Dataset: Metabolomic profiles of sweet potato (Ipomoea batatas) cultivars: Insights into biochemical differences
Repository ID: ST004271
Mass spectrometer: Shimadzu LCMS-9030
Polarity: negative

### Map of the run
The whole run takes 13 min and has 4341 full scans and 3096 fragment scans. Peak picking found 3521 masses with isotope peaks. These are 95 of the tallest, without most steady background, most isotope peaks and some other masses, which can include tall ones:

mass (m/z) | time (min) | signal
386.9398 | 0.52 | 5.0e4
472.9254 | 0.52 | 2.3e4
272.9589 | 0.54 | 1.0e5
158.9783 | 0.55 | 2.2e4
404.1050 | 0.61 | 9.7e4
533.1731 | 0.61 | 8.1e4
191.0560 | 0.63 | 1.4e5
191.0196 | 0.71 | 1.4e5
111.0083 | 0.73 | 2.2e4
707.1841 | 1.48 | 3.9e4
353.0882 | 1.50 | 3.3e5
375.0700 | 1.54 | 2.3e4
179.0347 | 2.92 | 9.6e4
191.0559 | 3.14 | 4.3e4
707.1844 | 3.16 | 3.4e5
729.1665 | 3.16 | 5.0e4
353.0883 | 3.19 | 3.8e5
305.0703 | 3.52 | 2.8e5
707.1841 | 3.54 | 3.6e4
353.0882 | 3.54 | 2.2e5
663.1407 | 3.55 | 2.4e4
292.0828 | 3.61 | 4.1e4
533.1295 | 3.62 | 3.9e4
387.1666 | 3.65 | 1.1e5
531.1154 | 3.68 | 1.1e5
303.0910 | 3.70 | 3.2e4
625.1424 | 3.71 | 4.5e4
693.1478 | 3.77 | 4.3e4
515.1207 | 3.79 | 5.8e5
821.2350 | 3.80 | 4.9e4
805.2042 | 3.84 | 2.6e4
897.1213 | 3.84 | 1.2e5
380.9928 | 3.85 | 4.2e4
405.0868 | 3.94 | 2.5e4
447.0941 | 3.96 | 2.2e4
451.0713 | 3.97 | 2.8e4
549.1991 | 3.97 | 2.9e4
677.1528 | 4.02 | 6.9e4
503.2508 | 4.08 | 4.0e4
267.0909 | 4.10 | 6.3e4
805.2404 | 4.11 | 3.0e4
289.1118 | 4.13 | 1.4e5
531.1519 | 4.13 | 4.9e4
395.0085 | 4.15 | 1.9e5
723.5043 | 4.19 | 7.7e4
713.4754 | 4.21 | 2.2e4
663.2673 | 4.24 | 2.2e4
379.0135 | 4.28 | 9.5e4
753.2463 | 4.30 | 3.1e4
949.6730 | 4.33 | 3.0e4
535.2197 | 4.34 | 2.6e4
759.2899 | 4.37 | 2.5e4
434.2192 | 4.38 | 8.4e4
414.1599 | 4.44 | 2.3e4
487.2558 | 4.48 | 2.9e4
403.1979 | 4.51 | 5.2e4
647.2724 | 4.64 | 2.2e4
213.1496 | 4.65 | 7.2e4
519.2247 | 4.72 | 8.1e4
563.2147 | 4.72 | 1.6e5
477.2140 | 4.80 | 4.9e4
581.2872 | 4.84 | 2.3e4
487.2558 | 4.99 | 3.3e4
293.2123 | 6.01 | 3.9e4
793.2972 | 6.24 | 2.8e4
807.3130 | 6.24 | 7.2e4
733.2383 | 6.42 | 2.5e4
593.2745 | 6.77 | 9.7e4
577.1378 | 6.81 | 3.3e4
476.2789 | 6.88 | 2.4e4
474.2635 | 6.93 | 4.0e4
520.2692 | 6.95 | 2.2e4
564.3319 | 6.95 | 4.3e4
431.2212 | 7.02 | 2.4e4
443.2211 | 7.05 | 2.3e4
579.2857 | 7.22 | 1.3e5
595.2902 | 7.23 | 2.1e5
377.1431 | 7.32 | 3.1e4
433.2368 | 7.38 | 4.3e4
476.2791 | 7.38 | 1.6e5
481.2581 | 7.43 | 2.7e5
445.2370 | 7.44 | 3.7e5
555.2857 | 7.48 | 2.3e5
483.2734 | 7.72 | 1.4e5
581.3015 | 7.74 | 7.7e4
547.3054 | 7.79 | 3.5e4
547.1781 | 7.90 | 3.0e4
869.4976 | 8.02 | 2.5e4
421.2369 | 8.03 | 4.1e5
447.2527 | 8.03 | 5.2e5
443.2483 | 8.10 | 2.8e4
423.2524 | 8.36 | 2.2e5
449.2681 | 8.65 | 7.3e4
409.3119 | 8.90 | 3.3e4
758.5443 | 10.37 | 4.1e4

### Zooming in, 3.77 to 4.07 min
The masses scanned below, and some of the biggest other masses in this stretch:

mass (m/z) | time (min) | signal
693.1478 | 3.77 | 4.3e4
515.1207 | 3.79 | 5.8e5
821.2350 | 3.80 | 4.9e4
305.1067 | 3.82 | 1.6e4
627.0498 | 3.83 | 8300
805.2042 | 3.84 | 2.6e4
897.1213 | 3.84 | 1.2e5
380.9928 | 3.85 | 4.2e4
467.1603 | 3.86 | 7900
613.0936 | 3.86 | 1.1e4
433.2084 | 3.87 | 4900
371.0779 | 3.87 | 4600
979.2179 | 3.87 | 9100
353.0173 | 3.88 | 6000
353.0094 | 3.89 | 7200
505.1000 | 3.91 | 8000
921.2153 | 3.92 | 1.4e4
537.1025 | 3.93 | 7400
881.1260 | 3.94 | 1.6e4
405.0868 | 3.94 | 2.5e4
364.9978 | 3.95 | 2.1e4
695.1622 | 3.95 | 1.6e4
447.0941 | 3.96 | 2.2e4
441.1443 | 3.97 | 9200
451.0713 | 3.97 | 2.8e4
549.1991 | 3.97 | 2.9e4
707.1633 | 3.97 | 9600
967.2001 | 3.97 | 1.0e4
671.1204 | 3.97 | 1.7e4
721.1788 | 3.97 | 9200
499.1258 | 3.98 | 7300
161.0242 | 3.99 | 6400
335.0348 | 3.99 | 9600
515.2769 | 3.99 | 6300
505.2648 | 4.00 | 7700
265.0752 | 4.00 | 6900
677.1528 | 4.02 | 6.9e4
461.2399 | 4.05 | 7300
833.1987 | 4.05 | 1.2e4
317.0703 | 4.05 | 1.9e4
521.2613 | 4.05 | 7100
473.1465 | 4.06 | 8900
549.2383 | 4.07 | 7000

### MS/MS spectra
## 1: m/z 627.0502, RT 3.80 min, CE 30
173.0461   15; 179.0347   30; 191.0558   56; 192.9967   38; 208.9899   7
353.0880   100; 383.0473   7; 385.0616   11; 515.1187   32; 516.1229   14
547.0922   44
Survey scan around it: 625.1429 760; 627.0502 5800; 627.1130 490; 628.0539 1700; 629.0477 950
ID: Likely formula C25H24O15S2 ([M-H]-, ion C25H23O15S2-). (p = 0.82). Likely class: Organooxygen compounds.
Peak formulas, by exact mass: 179.0347 C9H7O4-; 191.0558 C7H11O6-; 192.9967 C9H5O3S-; 515.1187 C25H23O12-; 547.0922 C25H23O12S- loss of SO3

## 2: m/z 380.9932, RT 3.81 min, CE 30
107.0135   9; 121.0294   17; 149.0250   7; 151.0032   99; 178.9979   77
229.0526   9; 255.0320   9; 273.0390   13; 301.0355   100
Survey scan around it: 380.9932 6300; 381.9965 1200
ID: Ion formula C15H9O10S-; adduct and structure open. (p = 1.00). Likely class: Flavonoids.
Peak formulas, by exact mass: 121.0294 C7H5O2-; 149.0250 C8H5O3-; 273.0390 C14H9O6-; 301.0355 C15H9O7- loss of SO3

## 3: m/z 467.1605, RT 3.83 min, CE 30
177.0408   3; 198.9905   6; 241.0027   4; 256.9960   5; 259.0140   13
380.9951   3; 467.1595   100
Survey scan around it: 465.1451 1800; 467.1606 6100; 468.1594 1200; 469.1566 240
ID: Tentative composition C19H31O11S-. This scan alone may not settle the call.

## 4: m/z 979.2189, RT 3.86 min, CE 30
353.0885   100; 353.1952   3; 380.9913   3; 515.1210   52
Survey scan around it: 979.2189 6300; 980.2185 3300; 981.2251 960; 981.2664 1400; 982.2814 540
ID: Tentative composition C46H43O24-. (p = 0.90).
Peak formulas, by exact mass: 353.0885 C16H17O9-; 515.1210 C25H23O12-

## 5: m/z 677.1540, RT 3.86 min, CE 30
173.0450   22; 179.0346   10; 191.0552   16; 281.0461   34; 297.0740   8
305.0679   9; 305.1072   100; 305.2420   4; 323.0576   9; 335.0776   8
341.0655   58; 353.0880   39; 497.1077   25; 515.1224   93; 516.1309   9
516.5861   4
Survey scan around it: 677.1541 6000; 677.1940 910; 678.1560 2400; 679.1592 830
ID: Likely formula C34H30O15 ([M-H]-, ion C34H29O15-). (p = 0.99).
Ranked candidates for C34H30O15 [M-H]-: 3,4,5-tricaffeoylquinic acid, O=C(C=Cc1ccc(O)c(O)c1)OC1CC(O)(C(=O)O)CC(OC(=O)C=Cc2ccc(O)c(O)c2)C1OC(=O)C=Cc1ccc(O)c(O)c1 0.29; 1,3,5-Tricaffeoylquinic acid, O=C(C=Cc1ccc(O)c(O)c1)OC1CC(OC(=O)C=Cc2ccc(O)c(O)c2)(C(=O)O)CC(OC(=O)C=Cc2ccc(O)c(O)c2)C1O 0.04; O=C(C=Cc1ccc(O)c(O)c1)OC1CC(OC(=O)C=Cc2ccc(O)c(O)c2)(C(=O)O)CC(O)C1OC(=O)C=Cc1ccc(O)c(O)c1 0.03; none of these 0.64
Peak formulas, by exact mass: 173.0450 C7H9O5-; 179.0346 C9H7O4-; 191.0552 C7H11O6-; 281.0461 C16H9O5-; 335.0776 C16H15O8-; 341.0655 C18H13O7-; 353.0880 C16H17O9-; 497.1077 C25H21O11-

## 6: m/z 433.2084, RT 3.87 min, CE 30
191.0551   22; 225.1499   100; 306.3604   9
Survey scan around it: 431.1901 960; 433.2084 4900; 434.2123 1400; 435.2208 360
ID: Tentative composition C20H33O10-. (p = 0.79).
Peak formulas, by exact mass: 191.0551 C7H11O6-; 225.1499 C13H21O3-

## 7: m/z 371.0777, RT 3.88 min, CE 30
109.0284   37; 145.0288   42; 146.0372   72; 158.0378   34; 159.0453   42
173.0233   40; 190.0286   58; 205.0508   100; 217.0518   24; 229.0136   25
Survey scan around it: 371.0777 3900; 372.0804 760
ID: Likely formula C19H16O8 ([M-H]-, ion C19H15O8-). (p = 0.99).
Ranked candidates for C19H16O8 [M-H]-: COC(=O)C1OC(=O)C(=Cc2ccc(O)c(O)c2)C1c1ccc(O)c(O)c1 0.07; COC(=O)C1C(=Cc2ccc(O)c(O)c2)C(=O)OC1c1ccc(O)c(O)c1 (in silico) 0.07; none of these 0.86
Peak formulas, by exact mass: 145.0288 C9H5O2-; 146.0372 C9H6O2-•; 158.0378 C10H6O2-•; 159.0453 C10H7O2-; 205.0508 C11H9O4-

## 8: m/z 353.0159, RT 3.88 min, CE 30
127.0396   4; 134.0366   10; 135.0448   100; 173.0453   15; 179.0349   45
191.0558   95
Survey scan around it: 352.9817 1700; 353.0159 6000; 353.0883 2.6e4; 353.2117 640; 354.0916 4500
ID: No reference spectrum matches. Tentative formulas, best first: C15H13O6S2-, score 0.81. The first would be C15H14O6S2 as [M-H]-. If C15H13O6S2-: fragment formulas: 179.0349 C9H7O4-, 135.0448 C8H7O2-, 127.0396 C6H7O3-. The spectrum may be mixed.

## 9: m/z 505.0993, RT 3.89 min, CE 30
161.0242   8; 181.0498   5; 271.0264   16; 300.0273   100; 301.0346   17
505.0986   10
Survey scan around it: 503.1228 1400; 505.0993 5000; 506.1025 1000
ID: Tentatively Quercetin-3-O-glucosyl-6''-acetate, CC(=O)OCC1OC(Oc2c(-c3ccc(O)c(O)c3)oc3cc(O)cc(O)c3c2=O)C(O)C(O)C1O or a related isomer (C23H22O13, [M-H]-). (p = 0.53).
Peak formulas, by exact mass: 161.0242 C9H5O3-; 181.0498 C9H9O4-; 300.0273 C15H8O7-•; 301.0346 C15H9O7-; 505.0986 precursor

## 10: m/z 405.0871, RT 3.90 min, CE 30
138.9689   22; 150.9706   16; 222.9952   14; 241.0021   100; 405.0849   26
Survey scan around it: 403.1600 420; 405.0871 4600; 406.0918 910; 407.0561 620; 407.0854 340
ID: Likely formula C16H22O10S ([M-H]-, ion C16H21O10S-). (p = 0.97).
Ranked candidates for C16H22O10S [M-H]-: C=CCc1ccc(OC2OC(COS(=O)(=O)O)C(O)C(O)C2O)c(OC)c1 (in silico) 0.06; CC(=O)CCc1ccc(OC2OC(COS(=O)(=O)O)C(O)C(O)C2O)cc1 (in silico) 0.04; none of these 0.90
Peak formulas, by exact mass: 150.9706 C3H3O5S-; 241.0021 C6H9O8S-; 405.0849 precursor

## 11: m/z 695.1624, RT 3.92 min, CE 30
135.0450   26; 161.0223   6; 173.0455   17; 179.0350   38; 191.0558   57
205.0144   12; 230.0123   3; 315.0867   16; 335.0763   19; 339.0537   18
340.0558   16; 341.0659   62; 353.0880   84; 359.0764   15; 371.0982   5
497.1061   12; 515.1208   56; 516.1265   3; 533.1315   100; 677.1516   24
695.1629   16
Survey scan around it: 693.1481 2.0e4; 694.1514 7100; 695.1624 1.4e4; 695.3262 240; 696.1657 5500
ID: Ion formula C34H31O16-; adduct and structure open. (p = 0.99). Likely class: Organooxygen compounds.
Peak formulas, by exact mass: 135.0450 C8H7O2-; 173.0455 C7H9O5-; 179.0350 C9H7O4-; 191.0558 C7H11O6-; 315.0867 C17H15O6-; 335.0763 C16H15O8-; 341.0659 C18H13O7-; 353.0880 C16H17O9-; 359.0764 C18H15O8-; 371.0982 C16H19O10-; 515.1208 C25H23O12-; 533.1315 C25H25O13-; 677.1516 C34H29O15- loss of H2O; 695.1629 precursor

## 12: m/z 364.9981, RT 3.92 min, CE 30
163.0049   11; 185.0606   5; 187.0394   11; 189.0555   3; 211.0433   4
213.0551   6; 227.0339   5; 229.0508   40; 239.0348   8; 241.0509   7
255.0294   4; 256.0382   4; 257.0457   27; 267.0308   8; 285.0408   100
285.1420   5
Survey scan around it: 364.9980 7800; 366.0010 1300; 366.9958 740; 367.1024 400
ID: Ion formula C15H9O9S-; adduct and structure open. (p = 1.00). Likely class: Flavonoids.
Peak formulas, by exact mass: 185.0606 C12H9O2-; 187.0394 C11H7O3-; 213.0551 C13H9O3-; 227.0339 C13H7O4-; 229.0508 C13H9O4-; 241.0509 C14H9O4-; 257.0457 C14H9O5-; 285.0408 C15H9O6- loss of SO3

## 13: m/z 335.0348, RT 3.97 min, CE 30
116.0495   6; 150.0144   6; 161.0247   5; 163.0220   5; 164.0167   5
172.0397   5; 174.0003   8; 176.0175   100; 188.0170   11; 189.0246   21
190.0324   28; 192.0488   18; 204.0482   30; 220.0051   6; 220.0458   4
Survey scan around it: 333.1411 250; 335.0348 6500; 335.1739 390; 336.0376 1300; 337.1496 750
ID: Likely formula C14H12N2O6S ([M-H]-, ion C14H11N2O6S-). (p = 0.77).
Peak formulas, by exact mass: 116.0495 C8H6N-; 161.0247 C9H5O3-; 163.0220 C9H7OS-; 164.0167 C8H6NOS-; 172.0397 C10H6NO2-; 176.0175 C9H6NOS-; 188.0170 C10H6NOS-; 189.0246 C10H7NOS-•; 190.0324 C10H8NOS-; 204.0482 C11H10NOS-

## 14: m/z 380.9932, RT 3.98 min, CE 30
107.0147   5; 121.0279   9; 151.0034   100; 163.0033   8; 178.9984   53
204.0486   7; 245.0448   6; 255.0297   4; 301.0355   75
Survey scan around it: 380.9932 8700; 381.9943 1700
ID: Tentatively quercetin 3'-sulfate, O=c1c(O)c(-c2ccc(O)c(OS(=O)(=O)O)c2)oc2cc(O)cc(O)c12 or a related isomer (C15H10O10S, [M-H]-). (p = 0.52). Likely class: Flavonoids.
Peak formulas, by exact mass: 245.0448 C13H9O5-; 301.0355 C15H9O7- loss of SO3

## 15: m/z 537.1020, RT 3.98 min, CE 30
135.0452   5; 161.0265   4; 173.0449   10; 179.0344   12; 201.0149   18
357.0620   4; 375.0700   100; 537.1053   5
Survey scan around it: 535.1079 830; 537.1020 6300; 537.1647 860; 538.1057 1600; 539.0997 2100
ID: [M+Na-2H]- of C25H24O12, probably 3,4-di-O-caffeoylquinic acid, O=C(C=Cc1ccc(O)c(O)c1)OC1CC(O)(C(=O)O)CC(O)C1OC(=O)C=Cc1ccc(O)c(O)c1. (p = 0.74). Likely class: Organooxygen compounds. This ion alone may not settle the call.
Peak formulas, by exact mass: 135.0452 C8H7O2- (piece *C=Cc1ccc(O)c(O)c1); 173.0449 C7H9O5-; 179.0344 C9H7O4- caffeate; 375.0700 C16H16NaO9-; 537.1053 precursor

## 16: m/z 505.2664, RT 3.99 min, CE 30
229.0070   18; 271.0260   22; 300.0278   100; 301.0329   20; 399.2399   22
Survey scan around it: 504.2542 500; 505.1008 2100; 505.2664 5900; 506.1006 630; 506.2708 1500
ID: Tentative composition C24H41O11-. This scan alone may not settle the call. Much of the strong signal is not assigned to this ion.

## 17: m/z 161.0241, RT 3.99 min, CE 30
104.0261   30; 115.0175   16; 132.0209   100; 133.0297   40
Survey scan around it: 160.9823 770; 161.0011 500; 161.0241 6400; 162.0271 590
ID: Tentative composition C9H5O3-. (p = 0.87).
Peak formulas, by exact mass: 104.0261 C7H4O-•; 133.0297 C8H5O2- loss of CO

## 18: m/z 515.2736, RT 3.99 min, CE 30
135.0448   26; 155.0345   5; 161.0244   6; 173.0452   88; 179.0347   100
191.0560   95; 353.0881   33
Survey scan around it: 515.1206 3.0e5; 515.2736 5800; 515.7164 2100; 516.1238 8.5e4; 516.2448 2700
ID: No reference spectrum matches. Tentative formulas, best first: C23H39N4O9-, score 0.25. The spectrum may be mixed.

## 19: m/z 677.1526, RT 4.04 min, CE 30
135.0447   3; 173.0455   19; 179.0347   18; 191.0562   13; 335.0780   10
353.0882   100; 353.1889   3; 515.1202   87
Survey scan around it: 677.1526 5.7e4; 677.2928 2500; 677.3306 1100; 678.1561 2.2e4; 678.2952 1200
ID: [M-H]-, C34H30O15, O=C(C=Cc1ccc(O)c(O)c1)OC1CC(O)(C(=O)O)CC(OC(=O)C=Cc2ccc(O)c(O)c2)C1OC(=O)C=Cc1ccc(O)c(O)c1, 3,4,5-tricaffeoylquinic acid [level 2]. Belongs to Organic oxygen compounds / Organooxygen compounds.
Peak formulas, by exact mass: 135.0447 C8H7O2- (piece *C=Cc1ccc(O)c(O)c1); 173.0455 C7H9O5-; 179.0347 C9H7O4- caffeate; 191.0562 C7H11O6- quinate; 335.0780 C16H15O8-; 353.0882 C16H17O9-; 515.1202 C25H23O12-

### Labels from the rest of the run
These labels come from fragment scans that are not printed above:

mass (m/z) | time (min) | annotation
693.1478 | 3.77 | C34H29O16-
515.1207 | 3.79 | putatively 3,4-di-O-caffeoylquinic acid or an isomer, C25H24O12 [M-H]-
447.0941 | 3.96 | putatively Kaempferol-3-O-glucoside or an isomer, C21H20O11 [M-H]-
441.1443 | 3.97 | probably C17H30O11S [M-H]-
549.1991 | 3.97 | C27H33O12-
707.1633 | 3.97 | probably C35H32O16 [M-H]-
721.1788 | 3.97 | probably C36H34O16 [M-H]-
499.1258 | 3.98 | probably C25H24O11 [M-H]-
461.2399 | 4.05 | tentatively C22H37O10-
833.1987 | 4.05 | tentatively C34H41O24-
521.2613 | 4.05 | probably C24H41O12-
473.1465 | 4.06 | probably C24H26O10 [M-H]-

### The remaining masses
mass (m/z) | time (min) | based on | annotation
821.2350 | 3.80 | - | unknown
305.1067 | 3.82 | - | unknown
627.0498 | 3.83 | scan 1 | probably C25H24O15S2 [M-H]-
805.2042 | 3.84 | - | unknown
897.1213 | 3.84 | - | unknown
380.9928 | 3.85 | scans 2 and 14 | tentatively quercetin 3'-sulfate or an isomer, C15H10O10S [M-H]-
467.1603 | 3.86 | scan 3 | tentatively C19H31O11S-
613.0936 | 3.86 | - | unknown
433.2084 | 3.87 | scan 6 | tentatively C20H33O10-
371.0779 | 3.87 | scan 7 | probably C19H16O8 [M-H]-
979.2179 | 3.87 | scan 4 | tentatively C46H43O24-
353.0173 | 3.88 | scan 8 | unknown
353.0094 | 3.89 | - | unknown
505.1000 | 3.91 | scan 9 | tentatively Quercetin-3-O-glucosyl-6''-acetate or an isomer, C23H22O13 [M-H]-
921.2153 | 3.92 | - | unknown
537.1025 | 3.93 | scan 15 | likely 3,4-di-O-caffeoylquinic acid, C25H24O12 [M+Na-2H]-
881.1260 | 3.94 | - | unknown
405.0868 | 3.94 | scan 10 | probably C16H22O10S [M-H]-
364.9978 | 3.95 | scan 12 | C15H9O9S-
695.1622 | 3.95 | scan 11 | C34H31O16-
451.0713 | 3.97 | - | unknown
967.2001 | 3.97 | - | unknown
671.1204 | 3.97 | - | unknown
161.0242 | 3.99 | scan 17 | tentatively C9H5O3-
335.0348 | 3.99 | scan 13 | probably C14H12N2O6S [M-H]-
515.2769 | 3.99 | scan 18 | unknown
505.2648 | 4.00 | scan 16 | tentatively C24H41O11- (the spectrum may be mixed)
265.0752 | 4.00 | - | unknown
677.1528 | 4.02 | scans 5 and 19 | putatively 3,4,5-tricaffeoylquinic acid, C34H30O15 [M-H]-
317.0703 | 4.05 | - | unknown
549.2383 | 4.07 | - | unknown